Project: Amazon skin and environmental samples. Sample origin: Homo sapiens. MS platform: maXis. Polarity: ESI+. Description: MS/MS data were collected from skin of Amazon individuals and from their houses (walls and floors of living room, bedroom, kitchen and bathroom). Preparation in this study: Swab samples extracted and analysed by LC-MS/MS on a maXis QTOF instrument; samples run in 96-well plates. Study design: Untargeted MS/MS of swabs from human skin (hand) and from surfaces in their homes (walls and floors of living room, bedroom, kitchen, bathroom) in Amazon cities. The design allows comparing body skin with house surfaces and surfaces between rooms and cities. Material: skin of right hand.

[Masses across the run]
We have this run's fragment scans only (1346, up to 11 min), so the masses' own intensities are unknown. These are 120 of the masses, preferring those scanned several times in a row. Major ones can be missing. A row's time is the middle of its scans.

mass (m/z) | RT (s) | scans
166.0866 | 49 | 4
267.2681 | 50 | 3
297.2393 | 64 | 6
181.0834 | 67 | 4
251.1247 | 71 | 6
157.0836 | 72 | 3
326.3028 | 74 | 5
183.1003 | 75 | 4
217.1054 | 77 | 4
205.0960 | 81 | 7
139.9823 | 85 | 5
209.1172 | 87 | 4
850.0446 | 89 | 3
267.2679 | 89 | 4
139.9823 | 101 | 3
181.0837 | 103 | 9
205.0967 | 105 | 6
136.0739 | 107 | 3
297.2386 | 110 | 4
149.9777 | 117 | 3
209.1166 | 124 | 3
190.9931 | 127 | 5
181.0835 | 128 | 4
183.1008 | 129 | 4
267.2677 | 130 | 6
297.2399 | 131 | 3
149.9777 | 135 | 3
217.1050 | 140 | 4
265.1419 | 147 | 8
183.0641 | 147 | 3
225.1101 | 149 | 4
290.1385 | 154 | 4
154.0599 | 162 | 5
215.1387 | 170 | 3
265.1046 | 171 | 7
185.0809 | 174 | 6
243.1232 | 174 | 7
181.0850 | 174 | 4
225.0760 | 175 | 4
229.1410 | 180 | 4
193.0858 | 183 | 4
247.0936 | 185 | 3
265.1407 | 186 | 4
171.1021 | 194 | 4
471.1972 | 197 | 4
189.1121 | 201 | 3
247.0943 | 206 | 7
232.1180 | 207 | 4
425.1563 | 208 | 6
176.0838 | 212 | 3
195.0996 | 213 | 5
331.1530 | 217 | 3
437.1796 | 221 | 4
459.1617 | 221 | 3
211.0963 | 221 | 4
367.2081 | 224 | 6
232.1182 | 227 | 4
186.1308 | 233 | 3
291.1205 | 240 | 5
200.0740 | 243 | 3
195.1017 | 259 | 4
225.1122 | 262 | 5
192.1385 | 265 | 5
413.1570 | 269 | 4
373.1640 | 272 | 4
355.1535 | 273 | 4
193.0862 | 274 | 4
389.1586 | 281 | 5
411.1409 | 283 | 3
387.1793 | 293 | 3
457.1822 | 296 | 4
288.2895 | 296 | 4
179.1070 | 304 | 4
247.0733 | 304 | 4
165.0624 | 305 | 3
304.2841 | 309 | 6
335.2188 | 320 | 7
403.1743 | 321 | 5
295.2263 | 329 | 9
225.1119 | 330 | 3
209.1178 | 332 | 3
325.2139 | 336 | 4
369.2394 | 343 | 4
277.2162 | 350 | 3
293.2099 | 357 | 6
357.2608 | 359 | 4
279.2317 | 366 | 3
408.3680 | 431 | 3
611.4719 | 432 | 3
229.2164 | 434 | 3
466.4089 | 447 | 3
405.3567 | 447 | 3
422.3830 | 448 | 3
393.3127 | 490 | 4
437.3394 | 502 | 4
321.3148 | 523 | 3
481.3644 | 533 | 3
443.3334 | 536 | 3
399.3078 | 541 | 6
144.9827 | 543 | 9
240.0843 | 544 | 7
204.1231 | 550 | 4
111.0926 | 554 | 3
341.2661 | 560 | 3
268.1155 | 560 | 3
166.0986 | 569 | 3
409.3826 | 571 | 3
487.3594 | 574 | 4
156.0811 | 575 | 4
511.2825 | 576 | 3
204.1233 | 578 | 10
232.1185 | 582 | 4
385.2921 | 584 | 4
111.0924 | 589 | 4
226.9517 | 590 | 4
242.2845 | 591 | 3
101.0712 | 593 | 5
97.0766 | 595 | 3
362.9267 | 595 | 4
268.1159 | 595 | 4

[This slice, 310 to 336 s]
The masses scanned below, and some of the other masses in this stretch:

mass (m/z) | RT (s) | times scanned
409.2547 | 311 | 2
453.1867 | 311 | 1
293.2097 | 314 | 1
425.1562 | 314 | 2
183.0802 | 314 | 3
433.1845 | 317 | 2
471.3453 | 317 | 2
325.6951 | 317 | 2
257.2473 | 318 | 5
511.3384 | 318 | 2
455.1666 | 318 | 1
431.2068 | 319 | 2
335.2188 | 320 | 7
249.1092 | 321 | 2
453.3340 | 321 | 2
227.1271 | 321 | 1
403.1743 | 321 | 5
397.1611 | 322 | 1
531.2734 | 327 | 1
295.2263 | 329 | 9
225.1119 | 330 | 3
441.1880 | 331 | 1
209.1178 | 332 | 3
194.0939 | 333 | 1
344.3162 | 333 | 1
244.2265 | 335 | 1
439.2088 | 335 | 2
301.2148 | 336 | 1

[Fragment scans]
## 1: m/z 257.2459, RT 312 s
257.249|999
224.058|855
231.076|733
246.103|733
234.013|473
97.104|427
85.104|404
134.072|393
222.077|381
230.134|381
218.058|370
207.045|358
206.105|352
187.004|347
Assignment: Ion formula probably C16H33O2+. This scan alone may not settle the call. Much of the strong signal is not assigned to this ion.

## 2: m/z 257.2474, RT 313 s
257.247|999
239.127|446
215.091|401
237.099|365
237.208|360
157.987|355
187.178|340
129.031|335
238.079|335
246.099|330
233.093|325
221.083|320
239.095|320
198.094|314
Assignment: Ion formula probably C16H33O2+. This scan alone may not settle the call. Much of the strong signal is not assigned to this ion.

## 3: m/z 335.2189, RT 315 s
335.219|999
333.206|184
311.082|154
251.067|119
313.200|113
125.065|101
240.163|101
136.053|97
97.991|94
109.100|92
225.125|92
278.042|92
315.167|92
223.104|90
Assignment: Ion formula probably C18H32NaO4+. This scan alone may not settle the call.

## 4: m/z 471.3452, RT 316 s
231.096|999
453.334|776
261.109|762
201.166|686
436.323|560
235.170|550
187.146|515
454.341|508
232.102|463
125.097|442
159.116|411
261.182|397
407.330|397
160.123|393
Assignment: Ion formula probably C30H47O4+. This scan alone may not settle the call. Much of the strong signal is not assigned to this ion.

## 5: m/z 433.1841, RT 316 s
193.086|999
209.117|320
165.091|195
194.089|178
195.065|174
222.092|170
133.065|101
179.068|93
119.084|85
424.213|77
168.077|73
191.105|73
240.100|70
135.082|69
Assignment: Ion formula probably C23H29O8+.
Peaks: 133.065 C9H9O+ | 165.091 C10H13O2+ | 193.086 C11H13O3+ | 195.065 C10H11O4+ | 209.117 C12H17O3+

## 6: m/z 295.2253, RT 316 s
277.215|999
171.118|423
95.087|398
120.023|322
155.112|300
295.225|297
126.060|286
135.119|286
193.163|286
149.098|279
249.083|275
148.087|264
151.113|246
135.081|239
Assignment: Composition C18H31O3+; not identified further. This scan alone may not settle the call. Much of the strong signal is not assigned to this ion.

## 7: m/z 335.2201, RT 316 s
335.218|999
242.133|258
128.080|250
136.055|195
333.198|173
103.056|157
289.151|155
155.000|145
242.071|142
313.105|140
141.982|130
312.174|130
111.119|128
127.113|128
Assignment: Ion formula probably C18H32NaO4+. This scan alone may not settle the call. Much of the strong signal is not assigned to this ion.

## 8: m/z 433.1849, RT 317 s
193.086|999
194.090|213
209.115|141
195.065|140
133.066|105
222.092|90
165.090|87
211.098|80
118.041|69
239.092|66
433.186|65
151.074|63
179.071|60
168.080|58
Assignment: Ion formula probably C23H29O8+.
Peaks: 133.066 C9H9O+ | 165.090 C10H13O2+ | 179.071 C10H11O3+ | 193.086 C11H13O3+ | 195.065 C10H11O4+ | 211.098 C11H15O4+ | 239.092 C12H15O5+ | 433.186 C23H29O8+ precursor

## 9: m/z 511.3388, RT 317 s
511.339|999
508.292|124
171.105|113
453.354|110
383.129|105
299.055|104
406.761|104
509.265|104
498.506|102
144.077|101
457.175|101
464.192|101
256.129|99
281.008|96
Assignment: Ion formula probably C30H48NaO5+. This ion alone may not settle the call.

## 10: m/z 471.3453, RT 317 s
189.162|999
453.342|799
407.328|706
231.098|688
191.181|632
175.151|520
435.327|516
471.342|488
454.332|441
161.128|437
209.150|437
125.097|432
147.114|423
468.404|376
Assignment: Ion formula probably C30H47O4+. Much of the strong signal is not assigned to this ion.

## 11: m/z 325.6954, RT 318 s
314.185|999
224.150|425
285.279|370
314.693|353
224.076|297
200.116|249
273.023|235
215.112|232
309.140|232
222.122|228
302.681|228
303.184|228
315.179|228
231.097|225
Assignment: No annotation.

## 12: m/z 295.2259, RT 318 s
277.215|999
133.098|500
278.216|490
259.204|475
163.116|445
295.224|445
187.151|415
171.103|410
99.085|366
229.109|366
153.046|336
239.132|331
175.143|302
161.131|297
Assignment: Ion formula probably C18H31O3+. Much of the strong signal is not assigned to this ion.

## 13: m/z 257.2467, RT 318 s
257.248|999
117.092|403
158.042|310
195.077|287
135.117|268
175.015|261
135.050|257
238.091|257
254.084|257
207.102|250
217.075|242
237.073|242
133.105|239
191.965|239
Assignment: Ion formula probably C16H33O2+. This scan alone may not settle the call. Much of the strong signal is not assigned to this ion.

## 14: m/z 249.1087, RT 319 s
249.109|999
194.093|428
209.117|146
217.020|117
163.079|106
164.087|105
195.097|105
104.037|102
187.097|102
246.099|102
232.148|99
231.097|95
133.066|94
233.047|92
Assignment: Ion formula probably C12H18NaO4+. This scan alone may not settle the call.

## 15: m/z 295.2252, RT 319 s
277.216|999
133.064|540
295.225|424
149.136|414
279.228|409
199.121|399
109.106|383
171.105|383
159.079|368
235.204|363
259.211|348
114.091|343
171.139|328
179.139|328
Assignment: Composition C18H31O3+; not identified further. This scan alone may not settle the call. Much of the strong signal is not assigned to this ion.

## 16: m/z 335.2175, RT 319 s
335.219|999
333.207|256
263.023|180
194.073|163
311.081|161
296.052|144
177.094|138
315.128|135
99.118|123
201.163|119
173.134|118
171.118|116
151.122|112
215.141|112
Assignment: Ion formula probably C18H32NaO4+. This scan alone may not settle the call. Much of the strong signal is not assigned to this ion.

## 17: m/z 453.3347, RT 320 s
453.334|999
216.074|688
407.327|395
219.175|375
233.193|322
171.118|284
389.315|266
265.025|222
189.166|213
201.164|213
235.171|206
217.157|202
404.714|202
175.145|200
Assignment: Ion formula probably C30H45O3+. This scan alone may not settle the call. Much of the strong signal is not assigned to this ion.

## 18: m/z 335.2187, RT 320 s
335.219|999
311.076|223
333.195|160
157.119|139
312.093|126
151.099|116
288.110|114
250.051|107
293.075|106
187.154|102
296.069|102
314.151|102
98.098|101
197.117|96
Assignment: Ion formula probably C18H32NaO4+. This scan alone may not settle the call. Much of the strong signal is not assigned to this ion.

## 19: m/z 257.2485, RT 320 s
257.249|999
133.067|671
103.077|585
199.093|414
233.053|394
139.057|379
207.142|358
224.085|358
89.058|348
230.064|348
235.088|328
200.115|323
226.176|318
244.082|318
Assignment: Ion formula probably C16H33O2+. This scan alone may not settle the call. Much of the strong signal is not assigned to this ion.

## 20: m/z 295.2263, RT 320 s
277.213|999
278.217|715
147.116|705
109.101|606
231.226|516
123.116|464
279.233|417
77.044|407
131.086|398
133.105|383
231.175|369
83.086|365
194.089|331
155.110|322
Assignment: Ion formula probably C18H31O3+.

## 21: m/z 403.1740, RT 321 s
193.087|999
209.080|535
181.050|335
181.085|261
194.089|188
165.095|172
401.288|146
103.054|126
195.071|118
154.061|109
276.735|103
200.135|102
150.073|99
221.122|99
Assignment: Ion formula probably C22H27O7+.

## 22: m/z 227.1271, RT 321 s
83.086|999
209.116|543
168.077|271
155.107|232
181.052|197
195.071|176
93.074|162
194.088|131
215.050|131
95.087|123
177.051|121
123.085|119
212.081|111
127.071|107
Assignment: Composition C12H19O4+; not identified further. This scan alone may not settle the call.

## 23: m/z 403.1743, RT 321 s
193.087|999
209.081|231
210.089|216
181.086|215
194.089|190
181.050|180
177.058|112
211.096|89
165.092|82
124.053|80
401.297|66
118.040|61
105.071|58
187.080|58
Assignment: Composition C22H27O7+; not identified further.
Peaks: 105.071 C8H9+ | 165.092 C10H13O2+ | 181.050 C9H9O4+ | 181.086 C10H13O3+ | 193.087 C11H13O3+ | 209.081 C11H13O4+ | 210.089 C11H14O4+• | 211.096 C11H15O4+

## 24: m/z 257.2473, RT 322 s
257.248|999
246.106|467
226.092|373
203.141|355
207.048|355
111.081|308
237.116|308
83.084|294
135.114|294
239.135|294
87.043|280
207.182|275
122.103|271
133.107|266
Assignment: Ion formula probably C16H33O2+. Much of the strong signal is not assigned to this ion.

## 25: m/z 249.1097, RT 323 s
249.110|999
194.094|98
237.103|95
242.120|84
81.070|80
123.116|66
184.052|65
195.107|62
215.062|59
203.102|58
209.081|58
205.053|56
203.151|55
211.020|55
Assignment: Ion formula probably C12H18NaO4+.

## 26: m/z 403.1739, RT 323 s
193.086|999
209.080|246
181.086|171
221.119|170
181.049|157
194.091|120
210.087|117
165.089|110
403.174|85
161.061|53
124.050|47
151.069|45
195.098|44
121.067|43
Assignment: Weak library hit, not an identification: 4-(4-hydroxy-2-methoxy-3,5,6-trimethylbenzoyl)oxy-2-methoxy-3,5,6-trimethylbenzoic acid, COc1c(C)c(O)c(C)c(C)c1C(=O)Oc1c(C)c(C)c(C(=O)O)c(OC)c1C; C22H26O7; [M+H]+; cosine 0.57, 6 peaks.

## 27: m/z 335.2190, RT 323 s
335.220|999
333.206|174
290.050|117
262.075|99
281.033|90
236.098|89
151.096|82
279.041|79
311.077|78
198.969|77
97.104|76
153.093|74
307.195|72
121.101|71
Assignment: Ion formula probably C18H32NaO4+. This scan alone may not settle the call.

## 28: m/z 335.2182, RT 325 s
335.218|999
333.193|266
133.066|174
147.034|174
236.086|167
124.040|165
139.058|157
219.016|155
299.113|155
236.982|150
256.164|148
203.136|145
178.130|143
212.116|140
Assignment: Ion formula probably C18H32NaO4+. This scan alone may not settle the call. Much of the strong signal is not assigned to this ion.

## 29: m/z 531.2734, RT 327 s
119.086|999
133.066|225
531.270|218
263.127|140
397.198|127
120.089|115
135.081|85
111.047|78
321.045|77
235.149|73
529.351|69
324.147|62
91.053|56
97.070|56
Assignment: Low-mass fragments fit 135.081 C9H11O+, 119.086 C9H11+, 91.053 C7H7+.

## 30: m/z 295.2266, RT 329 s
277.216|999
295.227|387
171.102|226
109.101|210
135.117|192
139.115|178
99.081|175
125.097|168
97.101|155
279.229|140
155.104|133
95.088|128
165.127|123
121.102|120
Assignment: Composition C18H31O3+; not identified further.
Peaks: 97.101 C7H13+ | 99.081 C6H11O+ | 109.101 C8H13+ | 125.097 C8H13O+ | 135.117 C10H15+ | 165.127 C11H17O+ | 171.102 C9H15O3+ | 277.216 C18H29O2+ (H2O lost) | 295.227 C18H31O3+ precursor

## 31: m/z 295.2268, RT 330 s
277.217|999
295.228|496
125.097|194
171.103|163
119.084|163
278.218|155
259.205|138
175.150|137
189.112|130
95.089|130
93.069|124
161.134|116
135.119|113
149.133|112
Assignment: Composition C18H31O3+; not identified further.
Peaks: 93.069 C7H9+ | 125.097 C8H13O+ | 149.133 C11H17+ | 171.103 C9H15O3+ | 259.205 C18H27O+ (2 H2O lost) | 277.217 C18H29O2+ (H2O lost) | 295.228 C18H31O3+ precursor

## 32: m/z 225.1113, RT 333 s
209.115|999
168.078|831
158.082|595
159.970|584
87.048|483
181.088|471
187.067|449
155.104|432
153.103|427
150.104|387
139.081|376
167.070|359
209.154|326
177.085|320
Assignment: Composition C12H17O4+; not identified further. This scan alone may not settle the call. Much of the strong signal is not assigned to this ion.

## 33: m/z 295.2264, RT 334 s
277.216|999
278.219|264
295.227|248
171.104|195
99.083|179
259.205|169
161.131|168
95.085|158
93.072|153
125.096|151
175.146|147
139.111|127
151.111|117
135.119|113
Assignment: Composition C18H31O3+; not identified further.
Peaks: 95.085 C7H11+ | 125.096 C8H13O+ | 139.111 C9H15O+ | 151.111 C10H15O+ | 259.205 C18H27O+ (2 H2O lost) | 277.216 C18H29O2+ (H2O lost) | 295.227 C18H31O3+ precursor

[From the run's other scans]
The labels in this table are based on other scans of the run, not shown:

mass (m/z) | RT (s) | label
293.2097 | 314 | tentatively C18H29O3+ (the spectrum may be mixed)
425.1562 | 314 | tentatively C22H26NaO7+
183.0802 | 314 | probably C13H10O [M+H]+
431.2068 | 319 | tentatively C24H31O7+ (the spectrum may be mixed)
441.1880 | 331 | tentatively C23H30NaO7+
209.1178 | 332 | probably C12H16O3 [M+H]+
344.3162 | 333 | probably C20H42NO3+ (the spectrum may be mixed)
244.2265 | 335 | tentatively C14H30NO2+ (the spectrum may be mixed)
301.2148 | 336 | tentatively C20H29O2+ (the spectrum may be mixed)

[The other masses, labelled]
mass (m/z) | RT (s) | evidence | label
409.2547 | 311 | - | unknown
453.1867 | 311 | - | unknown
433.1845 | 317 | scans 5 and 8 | tentatively C23H29O8+
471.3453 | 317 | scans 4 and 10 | tentatively C30H47O4+ (the spectrum may be mixed)
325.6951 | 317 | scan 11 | unknown
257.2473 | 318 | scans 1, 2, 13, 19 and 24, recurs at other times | tentatively C16H33O2+ (the spectrum may be mixed) (perhaps background, or a peak's tail)
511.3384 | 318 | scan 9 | tentatively C30H48NaO5+
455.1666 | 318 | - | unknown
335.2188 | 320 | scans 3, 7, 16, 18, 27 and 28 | tentatively C18H32NaO4+
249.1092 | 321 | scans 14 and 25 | tentatively C12H18NaO4+
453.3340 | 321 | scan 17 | tentatively C30H45O3+ (the spectrum may be mixed)
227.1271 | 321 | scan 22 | probably C12H19O4+
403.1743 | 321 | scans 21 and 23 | tentatively C22H27O7+
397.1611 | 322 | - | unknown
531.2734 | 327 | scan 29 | unknown
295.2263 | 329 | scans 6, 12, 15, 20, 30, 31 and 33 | probably C18H31O3+ (the spectrum may be mixed)
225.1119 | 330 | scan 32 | probably C12H17O4+ (the spectrum may be mixed)
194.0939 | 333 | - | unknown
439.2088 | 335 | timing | probably [2M+Na]+ of the molecule that gives 209.1178 (C12H16O3)

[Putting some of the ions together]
- At 332 s, 2 masses probably come from one molecule, C12H16O3: 209.1178 [M+H]+ and 439.2088 [2M+Na]+.